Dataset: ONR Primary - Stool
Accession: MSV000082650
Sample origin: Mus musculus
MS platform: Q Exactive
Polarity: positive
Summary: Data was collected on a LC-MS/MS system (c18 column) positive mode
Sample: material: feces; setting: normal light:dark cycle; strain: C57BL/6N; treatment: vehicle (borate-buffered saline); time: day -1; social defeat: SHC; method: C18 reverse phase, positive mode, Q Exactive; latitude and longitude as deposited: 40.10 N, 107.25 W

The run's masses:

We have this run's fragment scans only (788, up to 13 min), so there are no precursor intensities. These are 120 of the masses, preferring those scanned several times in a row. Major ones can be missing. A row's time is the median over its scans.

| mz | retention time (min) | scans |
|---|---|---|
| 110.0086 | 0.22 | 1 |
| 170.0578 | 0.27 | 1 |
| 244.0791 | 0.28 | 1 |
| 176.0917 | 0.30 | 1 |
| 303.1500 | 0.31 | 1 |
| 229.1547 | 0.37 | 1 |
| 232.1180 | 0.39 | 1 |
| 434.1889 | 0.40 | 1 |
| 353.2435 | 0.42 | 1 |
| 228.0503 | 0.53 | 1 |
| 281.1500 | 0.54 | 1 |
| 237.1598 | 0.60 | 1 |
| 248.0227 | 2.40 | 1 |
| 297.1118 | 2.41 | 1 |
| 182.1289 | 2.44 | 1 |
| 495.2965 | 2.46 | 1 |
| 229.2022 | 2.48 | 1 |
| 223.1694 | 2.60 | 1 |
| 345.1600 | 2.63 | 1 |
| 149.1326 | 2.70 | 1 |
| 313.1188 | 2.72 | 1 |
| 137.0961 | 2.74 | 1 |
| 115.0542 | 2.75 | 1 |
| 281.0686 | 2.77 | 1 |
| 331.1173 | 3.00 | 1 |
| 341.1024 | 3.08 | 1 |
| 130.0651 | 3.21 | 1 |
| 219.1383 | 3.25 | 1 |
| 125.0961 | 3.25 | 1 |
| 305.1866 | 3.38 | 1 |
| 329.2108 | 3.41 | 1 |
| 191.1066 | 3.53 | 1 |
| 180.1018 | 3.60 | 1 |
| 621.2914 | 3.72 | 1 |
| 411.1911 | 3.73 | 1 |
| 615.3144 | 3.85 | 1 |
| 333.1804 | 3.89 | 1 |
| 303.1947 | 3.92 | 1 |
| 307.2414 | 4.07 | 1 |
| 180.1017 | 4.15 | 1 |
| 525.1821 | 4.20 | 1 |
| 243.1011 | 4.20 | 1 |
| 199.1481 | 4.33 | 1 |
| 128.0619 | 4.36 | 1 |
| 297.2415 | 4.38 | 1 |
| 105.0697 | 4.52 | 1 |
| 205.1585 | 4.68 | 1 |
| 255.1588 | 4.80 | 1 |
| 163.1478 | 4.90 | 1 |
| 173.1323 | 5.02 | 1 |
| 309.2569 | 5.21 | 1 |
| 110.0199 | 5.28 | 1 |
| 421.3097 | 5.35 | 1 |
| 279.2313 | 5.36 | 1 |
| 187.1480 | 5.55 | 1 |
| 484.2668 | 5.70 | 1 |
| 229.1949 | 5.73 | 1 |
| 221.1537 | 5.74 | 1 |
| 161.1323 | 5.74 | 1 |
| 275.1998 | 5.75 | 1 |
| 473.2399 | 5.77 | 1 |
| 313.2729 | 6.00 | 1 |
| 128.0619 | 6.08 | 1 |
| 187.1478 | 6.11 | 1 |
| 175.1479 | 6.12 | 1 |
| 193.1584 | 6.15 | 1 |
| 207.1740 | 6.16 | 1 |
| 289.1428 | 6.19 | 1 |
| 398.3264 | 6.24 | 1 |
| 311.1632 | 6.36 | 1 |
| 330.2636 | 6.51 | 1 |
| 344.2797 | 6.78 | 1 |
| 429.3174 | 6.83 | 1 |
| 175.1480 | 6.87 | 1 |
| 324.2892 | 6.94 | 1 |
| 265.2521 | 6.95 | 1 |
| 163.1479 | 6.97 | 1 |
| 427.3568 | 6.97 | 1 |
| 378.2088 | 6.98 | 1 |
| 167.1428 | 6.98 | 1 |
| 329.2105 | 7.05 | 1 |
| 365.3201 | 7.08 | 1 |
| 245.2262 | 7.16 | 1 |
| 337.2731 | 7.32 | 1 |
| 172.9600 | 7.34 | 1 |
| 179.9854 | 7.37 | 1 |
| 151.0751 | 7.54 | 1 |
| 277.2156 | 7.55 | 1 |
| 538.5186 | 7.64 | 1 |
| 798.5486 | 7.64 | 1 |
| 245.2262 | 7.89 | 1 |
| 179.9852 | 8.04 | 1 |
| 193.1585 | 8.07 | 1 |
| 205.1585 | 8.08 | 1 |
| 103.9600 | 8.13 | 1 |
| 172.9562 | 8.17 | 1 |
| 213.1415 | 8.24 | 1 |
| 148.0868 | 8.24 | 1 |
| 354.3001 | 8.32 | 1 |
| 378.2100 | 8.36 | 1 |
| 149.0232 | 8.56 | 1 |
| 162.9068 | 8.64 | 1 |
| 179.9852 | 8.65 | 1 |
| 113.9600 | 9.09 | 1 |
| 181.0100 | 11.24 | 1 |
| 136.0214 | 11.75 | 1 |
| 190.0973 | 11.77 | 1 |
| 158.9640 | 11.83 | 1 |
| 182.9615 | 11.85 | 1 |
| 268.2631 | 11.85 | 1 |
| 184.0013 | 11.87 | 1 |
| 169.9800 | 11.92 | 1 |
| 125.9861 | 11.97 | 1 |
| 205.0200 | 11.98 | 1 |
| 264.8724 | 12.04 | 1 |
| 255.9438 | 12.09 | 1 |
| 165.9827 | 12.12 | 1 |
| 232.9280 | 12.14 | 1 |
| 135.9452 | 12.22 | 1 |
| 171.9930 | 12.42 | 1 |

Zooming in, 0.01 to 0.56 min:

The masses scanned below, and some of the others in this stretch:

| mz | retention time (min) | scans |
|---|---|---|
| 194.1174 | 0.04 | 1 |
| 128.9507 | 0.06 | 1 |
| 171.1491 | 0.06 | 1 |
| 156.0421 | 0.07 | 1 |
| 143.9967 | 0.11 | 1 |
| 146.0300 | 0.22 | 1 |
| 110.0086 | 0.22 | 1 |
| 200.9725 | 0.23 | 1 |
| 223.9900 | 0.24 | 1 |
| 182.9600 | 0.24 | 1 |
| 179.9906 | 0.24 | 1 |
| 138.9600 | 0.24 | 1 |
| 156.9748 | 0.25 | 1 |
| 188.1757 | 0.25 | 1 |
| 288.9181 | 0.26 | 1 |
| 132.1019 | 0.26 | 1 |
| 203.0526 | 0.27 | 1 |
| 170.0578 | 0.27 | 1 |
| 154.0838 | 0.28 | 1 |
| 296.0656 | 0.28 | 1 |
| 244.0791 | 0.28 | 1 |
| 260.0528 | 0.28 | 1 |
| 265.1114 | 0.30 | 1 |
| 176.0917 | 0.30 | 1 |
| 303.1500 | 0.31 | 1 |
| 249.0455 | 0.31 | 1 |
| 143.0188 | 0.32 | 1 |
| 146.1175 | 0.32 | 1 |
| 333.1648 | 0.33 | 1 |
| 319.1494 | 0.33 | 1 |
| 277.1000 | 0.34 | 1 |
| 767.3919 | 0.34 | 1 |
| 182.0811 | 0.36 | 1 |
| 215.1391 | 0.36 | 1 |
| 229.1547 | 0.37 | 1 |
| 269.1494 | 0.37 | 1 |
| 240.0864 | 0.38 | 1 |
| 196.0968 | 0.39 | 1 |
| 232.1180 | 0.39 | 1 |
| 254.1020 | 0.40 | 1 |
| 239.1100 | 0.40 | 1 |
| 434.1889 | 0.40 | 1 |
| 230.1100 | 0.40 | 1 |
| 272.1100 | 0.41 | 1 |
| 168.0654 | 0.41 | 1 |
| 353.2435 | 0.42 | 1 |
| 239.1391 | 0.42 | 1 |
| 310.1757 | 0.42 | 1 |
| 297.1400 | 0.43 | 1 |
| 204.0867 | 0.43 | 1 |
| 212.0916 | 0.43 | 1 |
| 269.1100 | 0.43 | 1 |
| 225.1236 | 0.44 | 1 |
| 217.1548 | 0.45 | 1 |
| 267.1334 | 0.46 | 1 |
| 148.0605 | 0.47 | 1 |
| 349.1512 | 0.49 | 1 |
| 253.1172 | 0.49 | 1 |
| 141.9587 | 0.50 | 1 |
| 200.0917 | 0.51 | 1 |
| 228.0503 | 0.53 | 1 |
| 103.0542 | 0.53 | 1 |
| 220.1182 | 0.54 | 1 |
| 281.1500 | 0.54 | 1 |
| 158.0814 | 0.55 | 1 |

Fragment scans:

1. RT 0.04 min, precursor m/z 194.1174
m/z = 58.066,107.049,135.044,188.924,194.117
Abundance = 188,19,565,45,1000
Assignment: Tentatively (4-carboxyphenyl)methyl-trimethylazanium, C[N+](C)(C)Cc1ccc(C(=O)O)cc1 (C11H16NO2, [M]+).
Chance of each structure for C11H16NO2 [M]+: (4-carboxyphenyl)methyl-trimethylazanium, C[N+](C)(C)Cc1ccc(C(=O)O)cc1, p=58%; (3-carboxyphenyl)methyl-trimethylazanium, C[N+](C)(C)Cc1cccc(C(=O)O)c1, p=6%; not listed, p=36%
Peak formulas, by exact mass: 58.066: C3H8N+ (loss of C8H8O2); 135.044: C8H7O2+ (loss of C3H9N); 194.117: precursor

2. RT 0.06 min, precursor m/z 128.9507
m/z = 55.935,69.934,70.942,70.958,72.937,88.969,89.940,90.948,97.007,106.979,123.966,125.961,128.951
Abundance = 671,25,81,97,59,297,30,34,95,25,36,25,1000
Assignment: Reads as inorganic or metal-containing ion.

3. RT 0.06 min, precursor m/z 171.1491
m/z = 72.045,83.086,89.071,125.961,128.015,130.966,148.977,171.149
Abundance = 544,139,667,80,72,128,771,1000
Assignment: Best ion formula, uncertain: C9H19N2O+.
Peak formulas, by exact mass: 72.045: C3H6NO+ (loss of C6H13N); 83.086: C6H11+ (loss of C3H8N2O); 89.071: C3H9N2O+ (loss of C6H10); 171.149: precursor

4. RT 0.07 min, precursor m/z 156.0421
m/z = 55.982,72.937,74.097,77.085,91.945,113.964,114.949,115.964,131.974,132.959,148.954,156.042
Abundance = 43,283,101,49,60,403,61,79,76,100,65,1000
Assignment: Reads as inorganic or metal-containing ion. This scan alone may not settle the call.

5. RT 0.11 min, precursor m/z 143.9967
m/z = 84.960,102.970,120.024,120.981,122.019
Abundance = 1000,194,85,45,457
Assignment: Reads as inorganic or metal-containing ion. This scan alone may not settle the call.

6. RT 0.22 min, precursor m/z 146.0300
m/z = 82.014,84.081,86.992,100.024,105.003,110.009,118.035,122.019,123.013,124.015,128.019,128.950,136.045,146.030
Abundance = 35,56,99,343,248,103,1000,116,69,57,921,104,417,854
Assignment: Likely magnesium adduct ion: MgC3H8NO4+.

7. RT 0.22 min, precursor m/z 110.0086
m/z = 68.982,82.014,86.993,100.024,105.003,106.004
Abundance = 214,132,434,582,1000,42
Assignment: Likely magnesium adduct ion: MgC3H4NO2+.

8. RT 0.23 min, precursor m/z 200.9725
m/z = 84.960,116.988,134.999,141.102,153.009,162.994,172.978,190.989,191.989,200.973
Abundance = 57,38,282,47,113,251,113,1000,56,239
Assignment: Likely calcium adduct ion: CaC8H3NO3+.

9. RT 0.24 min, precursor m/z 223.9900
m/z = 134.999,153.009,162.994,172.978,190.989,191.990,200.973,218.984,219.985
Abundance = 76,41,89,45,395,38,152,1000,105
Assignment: Reads as metal adduct ion.

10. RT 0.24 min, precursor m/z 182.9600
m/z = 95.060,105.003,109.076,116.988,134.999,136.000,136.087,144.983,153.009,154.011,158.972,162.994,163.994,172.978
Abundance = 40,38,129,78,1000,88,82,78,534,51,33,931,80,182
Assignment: Likely calcium adduct ion: CaC6H2NO2Na+.

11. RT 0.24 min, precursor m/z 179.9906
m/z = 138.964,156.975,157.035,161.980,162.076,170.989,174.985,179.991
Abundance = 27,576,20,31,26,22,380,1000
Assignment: Reads as inorganic or metal-containing ion.

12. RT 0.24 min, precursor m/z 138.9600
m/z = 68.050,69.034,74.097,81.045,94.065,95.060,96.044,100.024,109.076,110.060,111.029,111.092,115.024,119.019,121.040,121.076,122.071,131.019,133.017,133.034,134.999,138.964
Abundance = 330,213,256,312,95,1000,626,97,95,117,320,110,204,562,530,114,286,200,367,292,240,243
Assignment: No confident formula. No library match.

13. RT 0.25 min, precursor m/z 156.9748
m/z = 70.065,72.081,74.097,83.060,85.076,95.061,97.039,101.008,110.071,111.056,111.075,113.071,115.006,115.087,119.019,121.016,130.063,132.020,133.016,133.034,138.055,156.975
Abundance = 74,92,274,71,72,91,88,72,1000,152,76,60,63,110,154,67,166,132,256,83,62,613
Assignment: No confident formula. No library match.

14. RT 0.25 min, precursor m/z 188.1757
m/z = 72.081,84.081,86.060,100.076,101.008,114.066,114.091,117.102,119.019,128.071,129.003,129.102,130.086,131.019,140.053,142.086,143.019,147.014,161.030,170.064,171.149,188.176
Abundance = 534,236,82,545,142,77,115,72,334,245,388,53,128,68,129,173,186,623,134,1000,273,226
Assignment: Likely N1-Acetylspermidine, CC(=O)NCCCNCCCCN (C9H21N3O, [M+H]+). Much of the strong signal is not assigned to this ion.

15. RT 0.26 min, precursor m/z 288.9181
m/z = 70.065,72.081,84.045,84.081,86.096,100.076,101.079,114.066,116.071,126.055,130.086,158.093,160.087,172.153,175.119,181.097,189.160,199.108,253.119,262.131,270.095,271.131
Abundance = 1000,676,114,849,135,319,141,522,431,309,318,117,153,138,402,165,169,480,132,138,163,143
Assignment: Reads as inorganic or metal-containing ion. This scan alone may not settle the call.

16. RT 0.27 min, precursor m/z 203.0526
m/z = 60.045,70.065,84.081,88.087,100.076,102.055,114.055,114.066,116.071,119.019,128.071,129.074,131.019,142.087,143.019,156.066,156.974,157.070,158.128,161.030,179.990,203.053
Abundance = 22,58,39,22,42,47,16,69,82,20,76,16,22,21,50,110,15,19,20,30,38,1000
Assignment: Fragments with one fitting formula: 60.045 C2H6NO+. No confident formula. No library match.

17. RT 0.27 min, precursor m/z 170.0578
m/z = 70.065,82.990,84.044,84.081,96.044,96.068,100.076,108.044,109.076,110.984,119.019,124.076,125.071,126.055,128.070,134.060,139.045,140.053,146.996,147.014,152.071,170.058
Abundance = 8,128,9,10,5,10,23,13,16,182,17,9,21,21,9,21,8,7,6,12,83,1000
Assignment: Best ion formula, uncertain: C6H13KNO2+. This ion alone may not settle the call.
Peak formulas, by exact mass: 70.065: C4H8N+ (loss of C2H5KO2); 82.990: C2H4KO+ (loss of C4H9NO); 84.044: C4H6NO+; 84.081: C5H10N+ (loss of CH3KO2); 100.076: C5H10NO+ (loss of CH3KO); 110.984: C3H4KO2+ (loss of C3H9N); 170.058: precursor

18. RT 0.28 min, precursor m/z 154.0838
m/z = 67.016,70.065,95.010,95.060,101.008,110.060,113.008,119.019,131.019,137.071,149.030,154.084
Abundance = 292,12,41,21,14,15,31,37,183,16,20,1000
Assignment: Ion C6H13NNaO2+, likely [M+Na]+ of C6H13NO2; structure open.
Chance of each structure for C6H13NO2 [M+Na]+: Leucine, CC(C)CC(N)C(=O)O, p=21%; Alanine betaine, CC(C(=O)[O-])[N+](C)(C)C, p=8%; not listed, p=71%
Peak formulas, by exact mass: 67.016: C2H4NaO+ (loss of C4H9NO); 70.065: C4H8N+ (loss of C2H5NaO2); 95.010: C3H4NaO2+ (loss of C3H9N); 154.084: precursor

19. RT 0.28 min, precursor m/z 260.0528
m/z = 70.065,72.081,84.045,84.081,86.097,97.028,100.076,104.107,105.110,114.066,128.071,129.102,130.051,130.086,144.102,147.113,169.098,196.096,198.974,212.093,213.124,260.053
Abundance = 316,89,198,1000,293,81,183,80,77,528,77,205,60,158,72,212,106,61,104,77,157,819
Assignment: Best ion formula, uncertain: C6H15NO8P+. The call may need more than this one scan.
Chance of each structure for C6H14NO8P [M+H]+: glycero-3-phosphoserine, NC(COP(=O)(O)OCC(O)CO)C(=O)O, p=52%; NC(COP(=O)(O)OC(CO)CO)C(=O)O, p=3%; not listed, p=45%
Peak formulas, by exact mass: 70.065: C4H8N+ (loss of C2H7O8P); 72.081: C4H10N+ (loss of C2H5O8P); 84.045: C4H6NO+; 84.081: C5H10N+ (loss of CH5O8P); 86.097: C5H12N+ (loss of CH3O8P); 97.028: C5H5O2+; 100.076: C5H10NO+ (loss of CH5O7P); 104.107: C5H14NO+ (loss of CHO7P); 128.071: C6H10NO2+; 130.051: C5H8NO3+; 130.086: C6H12NO2+ (loss of H3O6P); 260.053: precursor

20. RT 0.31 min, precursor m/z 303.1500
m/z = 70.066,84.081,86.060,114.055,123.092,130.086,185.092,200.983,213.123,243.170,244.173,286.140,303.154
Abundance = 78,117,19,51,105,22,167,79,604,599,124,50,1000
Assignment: Fragments with one fitting formula: 123.092 C7H11N2+, 114.055 C5H8NO2+, 84.081 C5H10N+, 70.066 C4H8N+. Often a marker: 84.081 (lysine or pipecolate immonium); isomers are possible. No confident formula. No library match.

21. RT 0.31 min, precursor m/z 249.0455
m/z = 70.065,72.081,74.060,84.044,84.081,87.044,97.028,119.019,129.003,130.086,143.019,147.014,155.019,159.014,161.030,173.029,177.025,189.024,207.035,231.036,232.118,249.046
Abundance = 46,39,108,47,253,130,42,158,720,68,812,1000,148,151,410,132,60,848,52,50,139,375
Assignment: Precursor loses C2H4O2 to 189.024. No confident formula. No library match.

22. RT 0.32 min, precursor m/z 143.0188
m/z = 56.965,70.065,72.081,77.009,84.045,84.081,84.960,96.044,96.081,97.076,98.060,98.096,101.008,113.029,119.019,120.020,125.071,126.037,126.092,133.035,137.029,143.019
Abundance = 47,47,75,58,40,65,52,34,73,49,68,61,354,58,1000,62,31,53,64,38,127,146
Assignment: Likely magnesium adduct ion: MgC4H7O4+.

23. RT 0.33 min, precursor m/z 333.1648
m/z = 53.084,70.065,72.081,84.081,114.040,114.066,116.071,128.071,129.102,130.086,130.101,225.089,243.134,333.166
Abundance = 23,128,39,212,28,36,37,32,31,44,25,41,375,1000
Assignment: Ion C14H25N2O7+, likely [M+H]+ of C14H24N2O7; structure open. Class: Carboxylic acids and derivatives. This scan alone may not settle the call.
Peak formulas, by exact mass: 70.065: C4H8N+; 72.081: C4H10N+; 84.081: C5H10N+; 116.071: C5H10NO2+; 128.071: C6H10NO2+; 129.102: C6H13N2O+; 130.086: C6H12NO2+; 243.134: C11H19N2O4+ (loss of C3H6O3); 333.166: precursor

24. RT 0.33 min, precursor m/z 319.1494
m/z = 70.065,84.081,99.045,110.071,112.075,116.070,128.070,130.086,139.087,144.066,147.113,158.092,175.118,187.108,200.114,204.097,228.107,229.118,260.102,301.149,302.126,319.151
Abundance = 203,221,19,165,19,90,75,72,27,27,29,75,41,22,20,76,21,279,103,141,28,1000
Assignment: Precursor loses C8H13NO5 to 116.070. Fragments with one fitting formula: 158.092 C6H12N3O2+, 147.113 C6H15N2O2+, 144.066 C6H10NO3+, 139.087 C7H11N2O+, 116.070 C5H10NO2+, 110.071 C5H8N3+, 99.045 C5H7O2+, 84.081 C5H10N+, 70.065 C4H8N+. Often a marker: 110.071 (histidine immonium), 84.081 (lysine or pipecolate immonium), 70.065 (proline immonium); isomers are possible. No confident formula. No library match.

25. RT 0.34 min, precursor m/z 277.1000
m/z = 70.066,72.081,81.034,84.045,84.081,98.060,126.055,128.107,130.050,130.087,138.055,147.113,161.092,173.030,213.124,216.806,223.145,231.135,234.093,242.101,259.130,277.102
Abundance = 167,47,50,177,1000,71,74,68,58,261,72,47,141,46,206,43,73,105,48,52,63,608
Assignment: Fragments with one fitting formula: 161.092 C6H13N2O3+, 138.055 C7H8NO2+, 126.055 C6H8NO2+, 98.060 C5H8NO+, 84.081 C5H10N+, 84.045 C4H6NO+, 81.034 C5H5O+, 70.066 C4H8N+. Often a marker: 84.081 (lysine or pipecolate immonium), 84.045 (glutamate or glutamine fragment), 70.066 (proline immonium); isomers are possible. Candidate ion formulas, none certain: C14H17N2O2S+ 0.36. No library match.

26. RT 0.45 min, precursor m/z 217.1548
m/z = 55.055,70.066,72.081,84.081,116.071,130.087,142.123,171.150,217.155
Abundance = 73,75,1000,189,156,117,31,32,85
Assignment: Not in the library, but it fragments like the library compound (CCC=CCCCNCC(=O)NC(C(=O)O)C(C)C) offset by -54.0470 = -C4H6. So [M+H]+ of C10H20N2O3. Treat the relationship as a lead only.
Peak formulas, by exact mass: 55.055: C4H7+ (loss of C6H14N2O3); 70.066: C4H8N+ (loss of C6H13NO3); 72.081: C4H10N+ (loss of C6H11NO3); 84.081: C5H10N+ (loss of C5H11NO3); 171.150: C9H19N2O+ (loss of CH2O2); 217.155: precursor

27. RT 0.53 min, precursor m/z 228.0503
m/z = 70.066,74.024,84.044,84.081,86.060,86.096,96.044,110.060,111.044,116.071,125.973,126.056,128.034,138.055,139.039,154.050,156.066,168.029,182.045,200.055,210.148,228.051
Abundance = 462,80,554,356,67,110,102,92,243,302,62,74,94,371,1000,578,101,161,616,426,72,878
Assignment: Best ion formula, uncertain: C9H10NO6+.
Peak formulas, by exact mass: 74.024: C2H4NO2+ (loss of C7H6O4); 84.044: C4H6NO+ (loss of C5H4O5); 96.044: C5H6NO+ (loss of C4H4O5); 110.060: C6H8NO+ (loss of C3H2O5); 111.044: C6H7O2+ (loss of C3H3NO4); 126.056: C6H8NO2+ (loss of C3H2O4); 128.034: C5H6NO3+ (loss of C4H4O3); 138.055: C7H8NO2+ (loss of C2H2O4); 139.039: C7H7O3+ (loss of C2H3NO3); 154.050: C7H8NO3+ (loss of C2H2O3); 156.066: C7H10NO3+ (loss of C2O3); 168.029: C7H6NO4+ (loss of C2H4O2); 182.045: C8H8NO4+ (loss of CH2O2); 200.055: C8H10NO5+ (loss of CO); 228.051: precursor

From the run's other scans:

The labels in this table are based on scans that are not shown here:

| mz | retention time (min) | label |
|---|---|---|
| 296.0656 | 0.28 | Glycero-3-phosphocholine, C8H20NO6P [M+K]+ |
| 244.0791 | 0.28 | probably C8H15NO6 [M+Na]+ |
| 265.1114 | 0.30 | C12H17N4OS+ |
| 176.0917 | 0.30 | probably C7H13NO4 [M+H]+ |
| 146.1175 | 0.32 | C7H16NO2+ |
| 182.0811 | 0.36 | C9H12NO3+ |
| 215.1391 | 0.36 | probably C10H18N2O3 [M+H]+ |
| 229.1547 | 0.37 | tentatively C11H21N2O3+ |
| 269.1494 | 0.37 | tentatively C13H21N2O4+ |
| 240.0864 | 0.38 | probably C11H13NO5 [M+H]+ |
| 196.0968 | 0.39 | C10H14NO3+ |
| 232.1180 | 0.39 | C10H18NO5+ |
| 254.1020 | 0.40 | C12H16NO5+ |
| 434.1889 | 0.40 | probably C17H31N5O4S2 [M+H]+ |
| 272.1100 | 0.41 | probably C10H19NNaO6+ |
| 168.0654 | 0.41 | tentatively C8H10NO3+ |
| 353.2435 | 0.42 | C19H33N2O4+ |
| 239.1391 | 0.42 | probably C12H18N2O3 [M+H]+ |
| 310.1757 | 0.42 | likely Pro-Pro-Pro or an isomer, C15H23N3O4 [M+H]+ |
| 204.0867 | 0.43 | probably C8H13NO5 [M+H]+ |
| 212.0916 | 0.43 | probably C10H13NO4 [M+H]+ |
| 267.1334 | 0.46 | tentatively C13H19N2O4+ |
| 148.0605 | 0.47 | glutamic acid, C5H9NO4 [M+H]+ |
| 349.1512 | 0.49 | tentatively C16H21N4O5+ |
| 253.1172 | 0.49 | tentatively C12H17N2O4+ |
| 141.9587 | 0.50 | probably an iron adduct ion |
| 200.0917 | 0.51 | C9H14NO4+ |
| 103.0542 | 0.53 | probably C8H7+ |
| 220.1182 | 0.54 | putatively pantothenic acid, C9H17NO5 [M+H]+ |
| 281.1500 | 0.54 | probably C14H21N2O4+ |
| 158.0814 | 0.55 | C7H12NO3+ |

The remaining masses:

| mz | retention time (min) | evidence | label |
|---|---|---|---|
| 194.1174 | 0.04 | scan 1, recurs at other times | tentatively (4-carboxyphenyl)methyl-trimethylazanium, C11H16NO2 [M]+, usually a lab contaminant (perhaps background, or a peak's tail) |
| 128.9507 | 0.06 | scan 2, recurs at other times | probably an inorganic or metal-containing ion (perhaps background, or a peak's tail) |
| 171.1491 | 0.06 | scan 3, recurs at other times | tentatively C9H19N2O+ (perhaps background, or a peak's tail) |
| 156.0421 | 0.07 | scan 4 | probably an inorganic or metal-containing ion |
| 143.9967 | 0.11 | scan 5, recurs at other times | probably an inorganic or metal-containing ion (perhaps background, or a peak's tail) |
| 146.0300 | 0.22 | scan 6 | probably a magnesium adduct ion |
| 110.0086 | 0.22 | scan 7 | probably a magnesium adduct ion |
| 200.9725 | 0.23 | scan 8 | probably a calcium adduct ion |
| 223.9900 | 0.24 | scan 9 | probably a metal adduct ion |
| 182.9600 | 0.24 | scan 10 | probably a calcium adduct ion |
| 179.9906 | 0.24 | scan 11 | probably an inorganic or metal-containing ion |
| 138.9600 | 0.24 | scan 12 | unassigned |
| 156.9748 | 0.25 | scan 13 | unassigned |
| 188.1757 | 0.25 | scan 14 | likely N1-Acetylspermidine, C9H21N3O [M+H]+ (the spectrum may be mixed) |
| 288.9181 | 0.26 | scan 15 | probably an inorganic or metal-containing ion |
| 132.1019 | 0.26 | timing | probably [M+H]+ of the molecule that gives 154.0838 (C6H13NO2) |
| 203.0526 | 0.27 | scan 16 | unassigned |
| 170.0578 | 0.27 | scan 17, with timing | probably [M+K]+ of the molecule that gives 154.0838 (C6H13NO2) |
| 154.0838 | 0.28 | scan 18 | probably C6H13NO2 [M+Na]+ |
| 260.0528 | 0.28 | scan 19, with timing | tentatively C6H15NO8P+, though it may just be [M+K]+ of the molecule that gives 244.0791 (C8H15NO6) |
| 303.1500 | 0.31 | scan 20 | unassigned |
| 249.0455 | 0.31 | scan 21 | unassigned |
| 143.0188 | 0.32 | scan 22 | probably a magnesium adduct ion |
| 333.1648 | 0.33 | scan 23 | probably C14H24N2O7 [M+H]+ |
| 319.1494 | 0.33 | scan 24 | unassigned |
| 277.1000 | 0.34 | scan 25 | unassigned |
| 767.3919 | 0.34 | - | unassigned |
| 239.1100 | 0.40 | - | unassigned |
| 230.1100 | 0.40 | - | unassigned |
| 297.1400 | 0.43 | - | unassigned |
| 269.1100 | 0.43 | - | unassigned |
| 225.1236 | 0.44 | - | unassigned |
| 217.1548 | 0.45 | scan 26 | probably C10H20N2O3 [M+H]+ |
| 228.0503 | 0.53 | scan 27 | tentatively C9H10NO6+ |

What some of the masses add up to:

- At 0.28 min, 3 masses probably come from one molecule, C6H13NO2: 154.0838 [M+Na]+, 132.1019 [M+H]+ and 170.0578 [M+K]+.